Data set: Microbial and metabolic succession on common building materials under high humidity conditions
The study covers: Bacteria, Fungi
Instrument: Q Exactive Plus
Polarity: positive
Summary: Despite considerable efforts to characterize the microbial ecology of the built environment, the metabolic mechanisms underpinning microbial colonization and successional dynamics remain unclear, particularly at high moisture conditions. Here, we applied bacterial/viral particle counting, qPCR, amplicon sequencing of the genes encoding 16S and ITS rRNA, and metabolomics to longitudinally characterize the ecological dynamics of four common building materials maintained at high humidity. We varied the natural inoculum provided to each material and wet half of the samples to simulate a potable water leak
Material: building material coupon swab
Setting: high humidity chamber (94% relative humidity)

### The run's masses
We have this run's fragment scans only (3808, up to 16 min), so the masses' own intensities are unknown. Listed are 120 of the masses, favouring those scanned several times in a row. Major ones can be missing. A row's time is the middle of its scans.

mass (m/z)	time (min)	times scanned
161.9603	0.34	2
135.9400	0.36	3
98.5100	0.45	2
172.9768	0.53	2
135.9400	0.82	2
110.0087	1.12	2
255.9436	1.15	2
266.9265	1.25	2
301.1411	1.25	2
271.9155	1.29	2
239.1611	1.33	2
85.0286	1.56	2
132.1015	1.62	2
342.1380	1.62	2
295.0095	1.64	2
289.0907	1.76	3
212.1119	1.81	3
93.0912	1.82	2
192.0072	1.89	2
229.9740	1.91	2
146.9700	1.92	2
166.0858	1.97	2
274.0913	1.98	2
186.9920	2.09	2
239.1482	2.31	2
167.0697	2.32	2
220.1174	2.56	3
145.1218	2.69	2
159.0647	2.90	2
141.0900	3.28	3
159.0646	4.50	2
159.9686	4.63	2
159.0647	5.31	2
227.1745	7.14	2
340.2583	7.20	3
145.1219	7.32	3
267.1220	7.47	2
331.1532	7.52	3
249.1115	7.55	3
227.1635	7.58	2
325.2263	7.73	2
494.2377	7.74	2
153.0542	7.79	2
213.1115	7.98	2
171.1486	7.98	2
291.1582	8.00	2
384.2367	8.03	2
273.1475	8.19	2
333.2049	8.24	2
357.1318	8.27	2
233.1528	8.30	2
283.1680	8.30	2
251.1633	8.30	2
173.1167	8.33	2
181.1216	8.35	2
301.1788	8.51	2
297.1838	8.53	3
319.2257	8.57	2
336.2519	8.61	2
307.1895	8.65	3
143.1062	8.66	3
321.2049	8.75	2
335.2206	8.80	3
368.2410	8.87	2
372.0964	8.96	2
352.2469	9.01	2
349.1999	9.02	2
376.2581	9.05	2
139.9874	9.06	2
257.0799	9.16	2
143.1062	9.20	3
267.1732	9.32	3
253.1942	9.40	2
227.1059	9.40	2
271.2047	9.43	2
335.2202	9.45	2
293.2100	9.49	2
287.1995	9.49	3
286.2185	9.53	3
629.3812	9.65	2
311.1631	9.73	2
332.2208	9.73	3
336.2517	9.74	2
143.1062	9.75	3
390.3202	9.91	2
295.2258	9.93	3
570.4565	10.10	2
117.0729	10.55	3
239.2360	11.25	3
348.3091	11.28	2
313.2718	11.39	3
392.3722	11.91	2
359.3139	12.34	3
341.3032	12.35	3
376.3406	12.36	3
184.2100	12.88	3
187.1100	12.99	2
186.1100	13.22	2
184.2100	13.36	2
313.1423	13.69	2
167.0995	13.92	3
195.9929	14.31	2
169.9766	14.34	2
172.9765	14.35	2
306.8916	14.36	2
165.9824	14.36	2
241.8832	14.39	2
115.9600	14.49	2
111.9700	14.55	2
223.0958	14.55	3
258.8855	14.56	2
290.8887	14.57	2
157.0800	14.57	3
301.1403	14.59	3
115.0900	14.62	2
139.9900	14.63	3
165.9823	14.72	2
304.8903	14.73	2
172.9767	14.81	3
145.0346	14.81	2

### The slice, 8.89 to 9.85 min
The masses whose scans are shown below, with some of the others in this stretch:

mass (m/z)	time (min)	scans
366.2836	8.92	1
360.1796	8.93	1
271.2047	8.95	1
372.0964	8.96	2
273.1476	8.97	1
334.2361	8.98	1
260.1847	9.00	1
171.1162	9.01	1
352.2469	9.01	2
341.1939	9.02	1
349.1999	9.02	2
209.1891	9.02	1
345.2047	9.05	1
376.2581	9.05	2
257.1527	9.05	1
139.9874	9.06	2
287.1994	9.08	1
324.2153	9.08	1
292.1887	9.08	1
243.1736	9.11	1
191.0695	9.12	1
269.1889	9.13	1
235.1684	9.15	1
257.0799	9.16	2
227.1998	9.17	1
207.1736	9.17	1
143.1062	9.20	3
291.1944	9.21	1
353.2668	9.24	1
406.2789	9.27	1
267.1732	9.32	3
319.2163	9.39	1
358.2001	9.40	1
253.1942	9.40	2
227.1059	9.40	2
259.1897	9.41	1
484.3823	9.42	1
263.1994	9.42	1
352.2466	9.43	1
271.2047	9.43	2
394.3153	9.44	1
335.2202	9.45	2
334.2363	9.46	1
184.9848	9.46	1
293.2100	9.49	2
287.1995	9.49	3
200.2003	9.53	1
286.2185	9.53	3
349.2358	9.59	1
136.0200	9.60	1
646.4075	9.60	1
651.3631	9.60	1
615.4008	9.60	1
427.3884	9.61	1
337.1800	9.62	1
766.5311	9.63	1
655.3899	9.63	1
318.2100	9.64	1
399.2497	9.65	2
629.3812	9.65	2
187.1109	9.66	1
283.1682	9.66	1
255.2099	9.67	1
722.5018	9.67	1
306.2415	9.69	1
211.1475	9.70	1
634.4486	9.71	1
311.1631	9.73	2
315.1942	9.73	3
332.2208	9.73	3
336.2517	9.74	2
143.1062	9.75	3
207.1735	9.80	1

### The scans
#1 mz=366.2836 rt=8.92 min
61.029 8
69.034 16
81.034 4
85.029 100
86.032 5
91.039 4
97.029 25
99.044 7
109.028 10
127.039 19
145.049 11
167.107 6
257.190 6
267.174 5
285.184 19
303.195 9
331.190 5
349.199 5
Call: Likely formula C18H36O6 ([M+NH4]+, ion C18H40NO6+).
Chance of each structure for C18H36O6 [M+NH4]+: Lauryl glucoside, CCCCCCCCCCCCOC1OC(CO)C(O)C(O)C1O (0.25); not listed (0.75)
Peak assignments: m/z 167.107 C10H15O2+; m/z 145.049 C6H9O4+; m/z 127.039 C6H7O3+; m/z 109.028 C6H5O2+; m/z 99.044 C5H7O2+; m/z 97.029 C5H5O2+; m/z 91.039 C3H7O3+; m/z 85.029 C4H5O2+; m/z 81.034 C5H5O+; m/z 69.034 C4H5O+; m/z 61.029 C2H5O2+

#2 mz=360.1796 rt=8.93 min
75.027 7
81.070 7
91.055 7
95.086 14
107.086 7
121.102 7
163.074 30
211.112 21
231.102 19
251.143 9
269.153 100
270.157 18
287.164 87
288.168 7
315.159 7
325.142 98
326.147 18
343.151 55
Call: Likely formula C20H22O5 ([M+NH4]+, ion C20H26NO5+).
Peak assignments: m/z 325.142 C20H21O4+ (loss of H2O + NH3); m/z 315.159 C19H23O4+ (loss of CH3NO); m/z 287.164 C18H23O3+ (loss of C2H3NO2); m/z 269.153 C18H21O2+ (loss of C2H5NO3); m/z 251.143 C18H19O+; m/z 231.102 C14H15O3+; m/z 211.112 C15H15O+; m/z 163.074 C10H11O2+; m/z 121.102 C9H13+; m/z 107.086 C8H11+; m/z 95.086 C7H11+; m/z 91.055 C7H7+; m/z 81.070 C6H9+

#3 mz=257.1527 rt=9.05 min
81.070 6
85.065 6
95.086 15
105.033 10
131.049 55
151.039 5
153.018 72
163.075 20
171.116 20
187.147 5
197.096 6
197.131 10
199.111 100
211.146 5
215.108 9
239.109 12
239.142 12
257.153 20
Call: The ion is C17H21O2+.
Peak assignments: m/z 257.153 precursor; m/z 239.142 C17H19O+ (loss of H2O); m/z 215.108 C14H15O2+ (loss of C3H6); m/z 199.111 C14H15O+ (loss of C3H6O); m/z 197.096 C14H13O+ (loss of C3H8O); m/z 187.147 C14H19+ (loss of C3H2O2); m/z 171.116 C13H15+ (loss of C4H6O2); m/z 163.075 C10H11O2+ (loss of C7H10); m/z 131.049 C9H7O+; m/z 105.033 C7H5O+; m/z 95.086 C7H11+; m/z 85.065 C5H9O+; m/z 81.070 C6H9+

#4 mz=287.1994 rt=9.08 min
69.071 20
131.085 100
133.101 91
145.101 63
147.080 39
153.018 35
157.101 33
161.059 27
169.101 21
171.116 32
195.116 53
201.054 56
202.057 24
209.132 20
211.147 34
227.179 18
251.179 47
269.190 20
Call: Likely formula C19H26O2 ([M+H]+, ion C19H27O2+).
Peak assignments: m/z 269.190 C19H25O+ (loss of H2O); m/z 251.179 C19H23+ (loss of 2 H2O); m/z 227.179 C17H23+ (loss of C2H4O2); m/z 211.147 C16H19+ (loss of C3H8O2); m/z 209.132 C16H17+; m/z 171.116 C13H15+; m/z 169.101 C13H13+; m/z 161.059 C10H9O2+; m/z 157.101 C12H13+; m/z 147.080 C10H11O+; m/z 145.101 C11H13+; m/z 133.101 C10H13+; m/z 131.085 C10H11+; m/z 69.071 C5H9+

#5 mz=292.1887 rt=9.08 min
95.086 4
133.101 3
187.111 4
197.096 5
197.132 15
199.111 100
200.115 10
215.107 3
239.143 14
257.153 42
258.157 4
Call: Likely formula C17H22O3 ([M+NH4]+, ion C17H26NO3+).
Peak assignments: m/z 257.153 C17H21O2+ (loss of H2O + NH3); m/z 239.143 C17H19O+ (loss of 2 H2O + NH3); m/z 199.111 C14H15O+; m/z 197.132 C15H17+; m/z 197.096 C14H13O+; m/z 187.111 C13H15O+

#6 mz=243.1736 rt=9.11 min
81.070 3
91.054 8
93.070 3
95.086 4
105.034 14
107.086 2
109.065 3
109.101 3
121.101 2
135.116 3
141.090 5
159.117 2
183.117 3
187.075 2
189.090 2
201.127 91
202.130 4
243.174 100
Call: The ion is C17H23O+.
Peak assignments: m/z 243.174 precursor; m/z 201.127 C14H17O+ (loss of C3H6); m/z 105.034 C7H5O+; m/z 91.054 C7H7+

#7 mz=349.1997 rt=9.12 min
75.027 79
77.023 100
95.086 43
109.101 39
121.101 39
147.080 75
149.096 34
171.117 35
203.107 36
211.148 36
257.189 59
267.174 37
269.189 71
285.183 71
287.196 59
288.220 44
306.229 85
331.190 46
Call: Likely formula C20H28O5 ([M+H]+, ion C20H29O5+).
Peak assignments: m/z 331.190 C20H27O4+ (loss of H2O); m/z 285.183 C19H25O2+ (loss of CH2O2 + H2O); m/z 269.189 C19H25O+ (loss of CH4O4); m/z 267.174 C19H23O+; m/z 257.189 C18H25O+ (loss of C2H4O4); m/z 211.148 C16H19+; m/z 203.107 C13H15O2+; m/z 171.117 C13H15+; m/z 149.096 C10H13O+; m/z 147.080 C10H11O+; m/z 121.101 C9H13+; m/z 109.101 C8H13+; m/z 95.086 C7H11+; m/z 77.023 C2H5O3+

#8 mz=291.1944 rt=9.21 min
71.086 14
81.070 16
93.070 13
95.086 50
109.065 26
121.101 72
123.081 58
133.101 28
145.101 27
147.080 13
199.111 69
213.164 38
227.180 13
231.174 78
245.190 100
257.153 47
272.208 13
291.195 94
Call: The ion is C18H27O3+.
Peak assignments: m/z 291.195 precursor; m/z 257.153 C17H21O2+; m/z 245.190 C17H25O+ (loss of CH2O2); m/z 231.174 C16H23O+ (loss of C2H4O2); m/z 227.180 C17H23+ (loss of CH2O2 + H2O); m/z 213.164 C16H21+ (loss of C2H6O3); m/z 147.080 C10H11O+; m/z 145.101 C11H13+; m/z 133.101 C10H13+; m/z 123.081 C8H11O+; m/z 121.101 C9H13+; m/z 109.065 C7H9O+; m/z 95.086 C7H11+; m/z 93.070 C7H9+; m/z 81.070 C6H9+; m/z 71.086 C5H11+

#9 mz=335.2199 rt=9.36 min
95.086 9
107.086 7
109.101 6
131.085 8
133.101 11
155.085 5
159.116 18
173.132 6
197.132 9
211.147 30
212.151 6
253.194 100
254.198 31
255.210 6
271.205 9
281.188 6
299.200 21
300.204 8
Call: Likely formula C20H30O4 ([M+H]+, ion C20H31O4+).
Peak assignments: m/z 299.200 C20H27O2+ (loss of 2 H2O); m/z 281.188 C20H25O+ (loss of 3 H2O); m/z 271.205 C19H27O+ (loss of CH2O2 + H2O); m/z 255.210 C19H27+ (loss of CH4O4); m/z 253.194 C19H25+; m/z 173.132 C13H17+; m/z 159.116 C12H15+; m/z 155.085 C12H11+; m/z 133.101 C10H13+; m/z 131.085 C10H11+; m/z 109.101 C8H13+; m/z 107.086 C8H11+; m/z 95.086 C7H11+

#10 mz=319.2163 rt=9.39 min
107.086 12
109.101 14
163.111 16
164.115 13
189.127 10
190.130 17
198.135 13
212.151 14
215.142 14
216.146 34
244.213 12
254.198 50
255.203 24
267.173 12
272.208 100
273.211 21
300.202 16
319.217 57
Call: Fragments with one fitting formula: 109.101 C8H13+, 107.086 C8H11+.

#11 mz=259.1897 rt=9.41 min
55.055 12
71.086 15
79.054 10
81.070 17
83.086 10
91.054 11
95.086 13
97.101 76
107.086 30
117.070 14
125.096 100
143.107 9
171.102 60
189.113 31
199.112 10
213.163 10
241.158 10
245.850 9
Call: Likely formula C14H26O4 ([M+H]+, ion C14H27O4+). Class: Fatty Acyls.
Chance of each structure for C14H26O4 [M+H]+: 9-(3-methylbutoxy)-9-oxononanoic acid, CC(C)CCOC(=O)CCCCCCCC(=O)O (0.33); 9-oxo-9-pentoxynonanoic acid, CCCCCOC(=O)CCCCCCCC(=O)O (0.14); 8-hexanoyloxyoctanoic acid, CCCCCC(=O)OCCCCCCCC(=O)O (in silico) (0.04); not listed (0.49)
Peak assignments: m/z 189.113 C9H17O4+ (loss of C5H10); m/z 171.102 C9H15O3+ (loss of C5H12O); m/z 143.107 C8H15O2+; m/z 125.096 C8H13O+; m/z 117.070 C9H9+; m/z 107.086 C8H11+; m/z 97.101 C7H13+; m/z 95.086 C7H11+; m/z 91.054 C7H7+; m/z 83.086 C6H11+; m/z 81.070 C6H9+; m/z 79.054 C6H7+; m/z 71.086 C5H11+; m/z 55.055 C4H7+

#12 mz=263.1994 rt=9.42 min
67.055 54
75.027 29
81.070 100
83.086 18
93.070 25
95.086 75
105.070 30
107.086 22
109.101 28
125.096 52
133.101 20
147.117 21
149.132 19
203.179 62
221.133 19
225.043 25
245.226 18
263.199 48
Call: The ion is C17H27O2+.
Peak assignments: m/z 263.199 precursor; m/z 203.179 C15H23+ (loss of C2H4O2); m/z 149.132 C11H17+; m/z 147.117 C11H15+; m/z 133.101 C10H13+; m/z 125.096 C8H13O+; m/z 109.101 C8H13+; m/z 107.086 C8H11+; m/z 105.070 C8H9+; m/z 95.086 C7H11+; m/z 93.070 C7H9+; m/z 83.086 C6H11+; m/z 81.070 C6H9+; m/z 67.055 C5H7+

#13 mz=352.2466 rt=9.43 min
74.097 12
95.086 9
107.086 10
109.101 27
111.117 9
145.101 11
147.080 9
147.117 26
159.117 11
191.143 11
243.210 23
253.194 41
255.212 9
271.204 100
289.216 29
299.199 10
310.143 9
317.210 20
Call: Elutes with scan 9, and together they fit one molecule, C20H30O4, as [M+H]+ there and [M+NH4]+ here. The ion is then C20H34NO4+.
Peak assignments: m/z 317.210 C20H29O3+ (loss of H2O + NH3); m/z 299.199 C20H27O2+ (loss of 2 H2O + NH3); m/z 289.216 C19H29O2+ (loss of CH5NO2); m/z 271.204 C19H27O+; m/z 253.194 C19H25+; m/z 243.210 C18H27+; m/z 191.143 C13H19O+; m/z 159.117 C12H15+; m/z 147.117 C11H15+; m/z 147.080 C10H11O+; m/z 145.101 C11H13+; m/z 111.117 C8H15+; m/z 109.101 C8H13+; m/z 107.086 C8H11+; m/z 95.086 C7H11+

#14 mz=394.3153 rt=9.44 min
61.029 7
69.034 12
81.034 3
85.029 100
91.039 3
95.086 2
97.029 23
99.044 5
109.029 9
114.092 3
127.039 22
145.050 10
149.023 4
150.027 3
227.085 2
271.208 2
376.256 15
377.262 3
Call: Likely formula C20H40O6 ([M+NH4]+, ion C20H44NO6+).
Chance of each structure for C20H40O6 [M+NH4]+: 2-(hydroxymethyl)-6-tetradecoxyoxane-3,4,5-triol, CCCCCCCCCCCCCCOC1OC(CO)C(O)C(O)C1O (0.44); 6-(hydroxymethyl)-3-tetradecoxyoxane-2,4,5-triol, CCCCCCCCCCCCCCOC1C(O)OC(CO)C(O)C1O (0.09); 2-[(1R)-1,2-dihydroxyethyl]-5-tetradecoxyoxolane-3,4-diol, CCCCCCCCCCCCCCOC1OC(C(O)CO)C(O)C1O (0.06); 6-(hydroxymethyl)-4-tetradecoxyoxane-2,3,5-triol, CCCCCCCCCCCCCCOC1C(O)C(O)OC(CO)C1O (0.06); 2-(hydroxymethyl)-2-tetradecoxyoxane-3,4,5-triol, CCCCCCCCCCCCCCOC1(CO)OCC(O)C(O)C1O (0.05); not listed (0.30)
Peak assignments: m/z 145.050 C6H9O4+; m/z 127.039 C6H7O3+; m/z 109.029 C6H5O2+; m/z 99.044 C5H7O2+; m/z 97.029 C5H5O2+; m/z 85.029 C4H5O2+; m/z 69.034 C4H5O+; m/z 61.029 C2H5O2+

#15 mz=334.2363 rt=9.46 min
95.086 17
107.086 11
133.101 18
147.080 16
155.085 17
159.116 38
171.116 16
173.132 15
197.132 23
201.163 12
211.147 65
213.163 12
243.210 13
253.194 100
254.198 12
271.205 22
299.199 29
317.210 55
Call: Likely formula C20H28O3 ([M+NH4]+, ion C20H32NO3+).
Chance of each structure for C20H28O3 [M+NH4]+: CC(C)(O)c1ccc2c(c1)CCC1C(C)(C(=O)O)CCCC21C (0.08); CC(C)c1ccc2c(c1)C(O)CC1C(C)(C(=O)O)CCCC21C (0.07); Majusanic acid E, CC(CO)c1ccc2c(c1)CCC1C(C)(C(=O)O)CCCC21C (0.03); not listed (0.82)
Peak assignments: m/z 317.210 C20H29O3+ (loss of NH3); m/z 299.199 C20H27O2+ (loss of H2O + NH3); m/z 271.205 C19H27O+ (loss of CH5NO2); m/z 253.194 C19H25+; m/z 243.210 C18H27+ (loss of C2H5NO3); m/z 213.163 C16H21+; m/z 201.163 C15H21+; m/z 173.132 C13H17+; m/z 171.116 C13H15+; m/z 159.116 C12H15+; m/z 155.085 C12H11+; m/z 147.080 C10H11O+; m/z 133.101 C10H13+; m/z 107.086 C8H11+; m/z 95.086 C7H11+

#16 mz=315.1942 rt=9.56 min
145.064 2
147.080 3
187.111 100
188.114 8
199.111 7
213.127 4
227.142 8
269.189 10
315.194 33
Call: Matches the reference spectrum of 1,4a-dimethyl-9-oxo-7-propan-2-yl-3,4,10,10a-tetrahydro-2H-phenanthrene-1-carboxylic acid. Formula C20H26O3, ion [M+H]+, structure CC1(C(=O)O)CCCC2(C)c3ccc(C(C)C)cc3C(=O)CC12. (Prenol lipids).
Peak assignments: m/z 315.194 precursor; m/z 269.189 C19H25O+ (loss of CH2O2); m/z 227.142 C16H19O+ (loss of C4H8O2); m/z 213.127 C15H17O+; m/z 199.111 C14H15O+; m/z 187.111 C13H15O+; m/z 147.080 C10H11O+; m/z 145.064 C10H9O+

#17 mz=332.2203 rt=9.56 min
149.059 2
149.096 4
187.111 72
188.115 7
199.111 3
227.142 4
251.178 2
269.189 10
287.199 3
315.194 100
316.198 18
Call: The ion is C20H30NO3+.
Peak assignments: m/z 315.194 C20H27O3+ (loss of NH3); m/z 269.189 C19H25O+ (loss of CH5NO2); m/z 187.111 C13H15O+; m/z 149.096 C10H13O+

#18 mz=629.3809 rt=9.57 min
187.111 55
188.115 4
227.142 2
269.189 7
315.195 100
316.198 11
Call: The ion is C40H53O6+. Class: Prenol lipids.
Peak assignments: m/z 315.195 C20H27O3+; m/z 269.189 C19H25O+; m/z 187.111 C13H15O+

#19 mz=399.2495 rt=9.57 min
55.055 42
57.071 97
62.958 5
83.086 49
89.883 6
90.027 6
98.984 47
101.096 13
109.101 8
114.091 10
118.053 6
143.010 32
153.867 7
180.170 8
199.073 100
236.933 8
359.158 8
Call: Tentative: Tri(butoxyethyl)phosphate (C18H39O7P, [M+H]+), CCCCOCCOP(=O)(OCCOCCCC)OCCOCCCC, or a close isomer. Belongs to Organic acids and derivatives / Organic phosphoric acids and derivatives.
Peak assignments: m/z 199.073 C6H16O5P+; m/z 143.010 C2H8O5P+; m/z 101.096 C6H13O+; m/z 98.984 H4O4P+; m/z 83.086 C6H11+; m/z 57.071 C4H9+; m/z 55.055 C4H7+

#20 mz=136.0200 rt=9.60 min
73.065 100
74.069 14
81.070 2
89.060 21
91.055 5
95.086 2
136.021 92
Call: Unassigned.

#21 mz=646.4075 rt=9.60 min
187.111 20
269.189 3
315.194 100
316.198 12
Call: [2M+NH4]+ of C20H26O3; a weak lead is CC(C)c1ccc2c(c1)C(=O)CC1C(C)(C(=O)O)CCCC21C or something close to it. This ion alone may not settle the call.
Peak assignments: m/z 315.194 C20H27O3+; m/z 187.111 C13H15O+

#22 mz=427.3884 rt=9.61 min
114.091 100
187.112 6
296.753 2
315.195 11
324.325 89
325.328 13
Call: Tentative composition C25H51N2O3+.
Chance of each structure for C25H50N2O3 [M+H]+: CC(C)CCCCCCCCCCCCCCC(=O)NCCC[N+]1([O-])CCOCC1 (0.20); carboxymethyl-dimethyl-[3-(octadecanoylamino)propyl]azanium, CCCCCCCCCCCCCCCCCC(=O)NCCC[N+](C)(C)CC(=O)[O-] (0.07); not listed (0.73)
Peak assignments: m/z 324.325 C21H42NO+; m/z 187.112 C13H15O+; m/z 114.091 C6H12NO+

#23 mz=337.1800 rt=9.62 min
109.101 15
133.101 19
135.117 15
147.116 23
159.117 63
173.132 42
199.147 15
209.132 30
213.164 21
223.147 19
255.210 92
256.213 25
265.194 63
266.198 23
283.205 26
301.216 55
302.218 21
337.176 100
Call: Fragments with one fitting formula: 173.132 C13H17+, 159.117 C12H15+, 147.116 C11H15+, 135.117 C10H15+, 133.101 C10H13+, 109.101 C8H13+.

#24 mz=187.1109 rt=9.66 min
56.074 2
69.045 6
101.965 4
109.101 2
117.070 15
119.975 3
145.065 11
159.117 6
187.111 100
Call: The ion is C13H15O+. May be an in-source fragment.
Peak assignments: m/z 187.111 precursor; m/z 159.117 C12H15+ (loss of CO); m/z 145.065 C10H9O+ (loss of C3H6); m/z 117.070 C9H9+ (loss of C4H6O)

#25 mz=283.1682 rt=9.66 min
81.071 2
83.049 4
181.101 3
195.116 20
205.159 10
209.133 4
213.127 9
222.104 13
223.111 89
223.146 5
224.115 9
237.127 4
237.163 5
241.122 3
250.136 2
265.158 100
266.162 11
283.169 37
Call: The ion is C19H23O2+.
Peak assignments: m/z 283.169 precursor; m/z 265.158 C19H21O+ (loss of H2O); m/z 237.163 C18H21+ (loss of CH2O2); m/z 223.111 C16H15O+ (loss of C3H8O); m/z 222.104 C16H14O+•; m/z 213.127 C15H17O+ (loss of C4H6O); m/z 195.116 C15H15+ (loss of C4H8O2)

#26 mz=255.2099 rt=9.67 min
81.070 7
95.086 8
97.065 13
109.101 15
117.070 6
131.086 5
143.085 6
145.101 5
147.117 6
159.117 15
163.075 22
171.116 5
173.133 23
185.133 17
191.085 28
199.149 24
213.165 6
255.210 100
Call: The ion is C19H27+.
Peak assignments: m/z 255.210 precursor; m/z 213.165 C16H21+ (loss of C3H6); m/z 199.149 C15H19+ (loss of C4H8); m/z 185.133 C14H17+ (loss of C5H10); m/z 173.133 C13H17+ (loss of C6H10); m/z 171.116 C13H15+ (loss of C6H12); m/z 159.117 C12H15+ (loss of C7H12); m/z 147.117 C11H15+; m/z 145.101 C11H13+; m/z 143.085 C11H11+; m/z 131.086 C10H11+; m/z 117.070 C9H9+; m/z 109.101 C8H13+; m/z 95.086 C7H11+; m/z 81.070 C6H9+

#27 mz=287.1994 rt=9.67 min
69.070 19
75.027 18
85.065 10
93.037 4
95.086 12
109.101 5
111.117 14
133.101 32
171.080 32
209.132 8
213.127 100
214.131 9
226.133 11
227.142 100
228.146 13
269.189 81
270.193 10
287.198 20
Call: The ion is C19H27O2+.
Peak assignments: m/z 287.198 precursor; m/z 269.189 C19H25O+ (loss of H2O); m/z 227.142 C16H19O+ (loss of C3H8O); m/z 213.127 C15H17O+ (loss of C4H10O); m/z 209.132 C16H17+; m/z 171.080 C12H11O+; m/z 133.101 C10H13+; m/z 111.117 C8H15+; m/z 109.101 C8H13+; m/z 95.086 C7H11+; m/z 85.065 C5H9O+; m/z 69.070 C5H9+

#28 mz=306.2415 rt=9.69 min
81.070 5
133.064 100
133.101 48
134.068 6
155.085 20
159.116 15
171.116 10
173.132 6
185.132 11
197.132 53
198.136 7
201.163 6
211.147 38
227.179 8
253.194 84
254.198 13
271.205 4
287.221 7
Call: Likely formula C19H28O2 ([M+NH4]+, ion C19H32NO2+).
Peak assignments: m/z 271.205 C19H27O+ (loss of H2O + NH3); m/z 253.194 C19H25+ (loss of 2 H2O + NH3); m/z 227.179 C17H23+; m/z 211.147 C16H19+; m/z 201.163 C15H21+; m/z 173.132 C13H17+; m/z 159.116 C12H15+; m/z 155.085 C12H11+; m/z 133.101 C10H13+; m/z 133.064 C9H9O+; m/z 81.070 C6H9+

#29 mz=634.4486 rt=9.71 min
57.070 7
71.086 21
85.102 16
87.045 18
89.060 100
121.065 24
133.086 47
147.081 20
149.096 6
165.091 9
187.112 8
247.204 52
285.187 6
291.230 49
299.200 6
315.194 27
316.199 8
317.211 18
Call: [M+NH4]+ of C33H60O10. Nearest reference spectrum Nonoxynol-9, CCCCCCCCCc1ccc(OCCOCCOCCOCCOCCOCCOCCOCCOCCO)cc1; the fit is partial, so an isomer is as likely. Class: Benzenoids / Phenol ethers.
Peak assignments: m/z 291.230 C19H31O2+; m/z 247.204 C17H27O+; m/z 165.091 C10H13O2+; m/z 149.096 C10H13O+; m/z 147.081 C10H11O+; m/z 133.086 C6H13O3+; m/z 121.065 C8H9O+; m/z 89.060 C4H9O2+; m/z 87.045 C4H7O2+; m/z 85.102 C6H13+; m/z 71.086 C5H11+; m/z 57.070 C4H9+

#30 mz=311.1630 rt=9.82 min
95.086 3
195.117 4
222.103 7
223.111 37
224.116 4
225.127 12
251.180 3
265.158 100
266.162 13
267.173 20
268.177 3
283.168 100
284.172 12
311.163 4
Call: The ion is C20H23O3+.
Peak assignments: m/z 311.163 precursor; m/z 283.168 C19H23O2+ (loss of CO); m/z 267.173 C19H23O+ (loss of CO2); m/z 265.158 C19H21O+ (loss of CH2O2); m/z 225.127 C16H17O+ (loss of C4H6O2); m/z 223.111 C16H15O+ (loss of C4H8O2); m/z 195.117 C15H15+

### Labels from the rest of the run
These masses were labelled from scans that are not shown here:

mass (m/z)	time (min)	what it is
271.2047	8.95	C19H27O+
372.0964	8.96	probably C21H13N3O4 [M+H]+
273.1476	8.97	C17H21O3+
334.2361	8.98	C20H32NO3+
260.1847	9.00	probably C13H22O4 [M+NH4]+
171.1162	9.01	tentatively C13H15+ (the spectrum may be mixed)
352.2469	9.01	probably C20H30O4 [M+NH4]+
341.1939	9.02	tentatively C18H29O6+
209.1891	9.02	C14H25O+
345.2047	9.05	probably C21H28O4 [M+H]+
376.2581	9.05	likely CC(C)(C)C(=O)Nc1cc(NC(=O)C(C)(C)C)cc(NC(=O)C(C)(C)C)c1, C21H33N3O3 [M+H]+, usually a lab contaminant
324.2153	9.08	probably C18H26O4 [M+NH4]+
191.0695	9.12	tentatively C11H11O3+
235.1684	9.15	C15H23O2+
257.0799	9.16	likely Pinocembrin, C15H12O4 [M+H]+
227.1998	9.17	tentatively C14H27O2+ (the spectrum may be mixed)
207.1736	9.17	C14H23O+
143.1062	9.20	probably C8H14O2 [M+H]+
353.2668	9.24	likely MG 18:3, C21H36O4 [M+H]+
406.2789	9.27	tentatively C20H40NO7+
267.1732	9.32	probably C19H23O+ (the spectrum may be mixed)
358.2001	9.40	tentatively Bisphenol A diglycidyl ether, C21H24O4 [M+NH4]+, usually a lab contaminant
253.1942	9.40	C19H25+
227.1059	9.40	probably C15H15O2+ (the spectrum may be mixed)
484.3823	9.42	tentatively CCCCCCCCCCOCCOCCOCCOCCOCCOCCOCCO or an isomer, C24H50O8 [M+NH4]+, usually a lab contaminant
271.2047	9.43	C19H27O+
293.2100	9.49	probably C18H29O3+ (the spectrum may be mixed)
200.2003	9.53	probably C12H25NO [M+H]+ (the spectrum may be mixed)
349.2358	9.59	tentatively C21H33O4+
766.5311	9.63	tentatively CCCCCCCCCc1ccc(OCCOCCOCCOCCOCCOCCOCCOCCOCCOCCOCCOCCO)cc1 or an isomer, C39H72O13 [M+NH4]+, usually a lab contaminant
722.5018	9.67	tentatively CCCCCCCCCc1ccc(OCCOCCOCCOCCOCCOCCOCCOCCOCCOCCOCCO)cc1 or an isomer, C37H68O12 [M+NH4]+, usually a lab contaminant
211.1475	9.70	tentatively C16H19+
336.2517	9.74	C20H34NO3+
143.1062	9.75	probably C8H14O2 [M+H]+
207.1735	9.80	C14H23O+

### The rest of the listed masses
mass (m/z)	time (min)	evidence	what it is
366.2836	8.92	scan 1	probably C18H36O6 [M+NH4]+
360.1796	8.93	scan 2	probably C20H22O5 [M+NH4]+
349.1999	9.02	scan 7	probably C20H28O5 [M+H]+
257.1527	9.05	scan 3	C17H21O2+
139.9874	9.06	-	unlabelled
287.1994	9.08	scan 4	probably C19H26O2 [M+H]+
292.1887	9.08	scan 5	probably C17H22O3 [M+NH4]+
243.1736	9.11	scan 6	C17H23O+
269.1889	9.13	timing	probably [M+H-H2O]+ of the molecule that gives 287.1994 (C19H26O2)
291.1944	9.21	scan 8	C18H27O3+
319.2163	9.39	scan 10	unlabelled
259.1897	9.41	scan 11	probably C14H26O4 [M+H]+
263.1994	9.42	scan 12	C17H27O2+
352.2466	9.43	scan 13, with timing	probably [M+NH4]+ of the molecule that gives 335.2202 (C20H30O4)
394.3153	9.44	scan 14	probably C20H40O6 [M+NH4]+
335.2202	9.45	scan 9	probably C20H30O4 [M+H]+
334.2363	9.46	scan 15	probably C20H28O3 [M+NH4]+
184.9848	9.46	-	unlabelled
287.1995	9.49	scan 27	C19H27O2+
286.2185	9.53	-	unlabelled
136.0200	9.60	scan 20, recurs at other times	unlabelled (perhaps background, or a peak's tail)
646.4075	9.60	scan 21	tentatively CC(C)c1ccc2c(c1)C(=O)CC1C(C)(C(=O)O)CCCC21C or an isomer, C20H26O3 [2M+NH4]+
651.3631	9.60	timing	probably [2M+Na]+ of the molecule that gives 646.4075 (tentatively CC(C)c1ccc2c(c1)C(=O)CC1C(C)(C(=O)O)CCCC21C or an isomer)
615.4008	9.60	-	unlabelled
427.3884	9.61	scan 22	tentatively C25H51N2O3+
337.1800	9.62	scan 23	unlabelled
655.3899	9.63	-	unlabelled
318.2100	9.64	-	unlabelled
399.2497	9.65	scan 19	tentatively Tri(butoxyethyl)phosphate or an isomer, C18H39O7P [M+H]+, usually a lab contaminant
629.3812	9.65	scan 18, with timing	probably [2M+H]+ of the molecule that gives 646.4075 (tentatively CC(C)c1ccc2c(c1)C(=O)CC1C(C)(C(=O)O)CCCC21C or an isomer)
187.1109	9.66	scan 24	probably C13H15O+
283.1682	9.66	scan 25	C19H23O2+
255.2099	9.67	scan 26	C19H27+
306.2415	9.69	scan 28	probably C19H28O2 [M+NH4]+
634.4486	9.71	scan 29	tentatively Nonoxynol-9 or an isomer, C33H60O10 [M+NH4]+, usually a lab contaminant
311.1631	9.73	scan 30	C20H23O3+
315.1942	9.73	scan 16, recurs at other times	putatively 1,4a-dimethyl-9-oxo-7-propan-2-yl-3,4,10,10a-tetrahydro-2H-phenanthrene-1-carboxylic acid, C20H26O3 [M+H]+ (perhaps background, or a peak's tail)
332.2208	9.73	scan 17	C20H30NO3+

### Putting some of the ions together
- At 9.08 min, 2 masses probably come from one molecule, C19H26O2: 287.1994 [M+H]+ and 269.1889 [M+H-H2O]+.
- At 9.45 min, 2 masses probably come from one molecule, C20H30O4: 335.2202 [M+H]+ and 352.2466 [M+NH4]+.
- At 9.60 min, 3 masses probably come from one molecule, tentatively CC(C)c1ccc2c(c1)C(=O)CC1C(C)(C(=O)O)CCCC21C or an isomer (C20H26O3): 646.4075 [2M+NH4]+, 629.3812 [2M+H]+ and 651.3631 [2M+Na]+.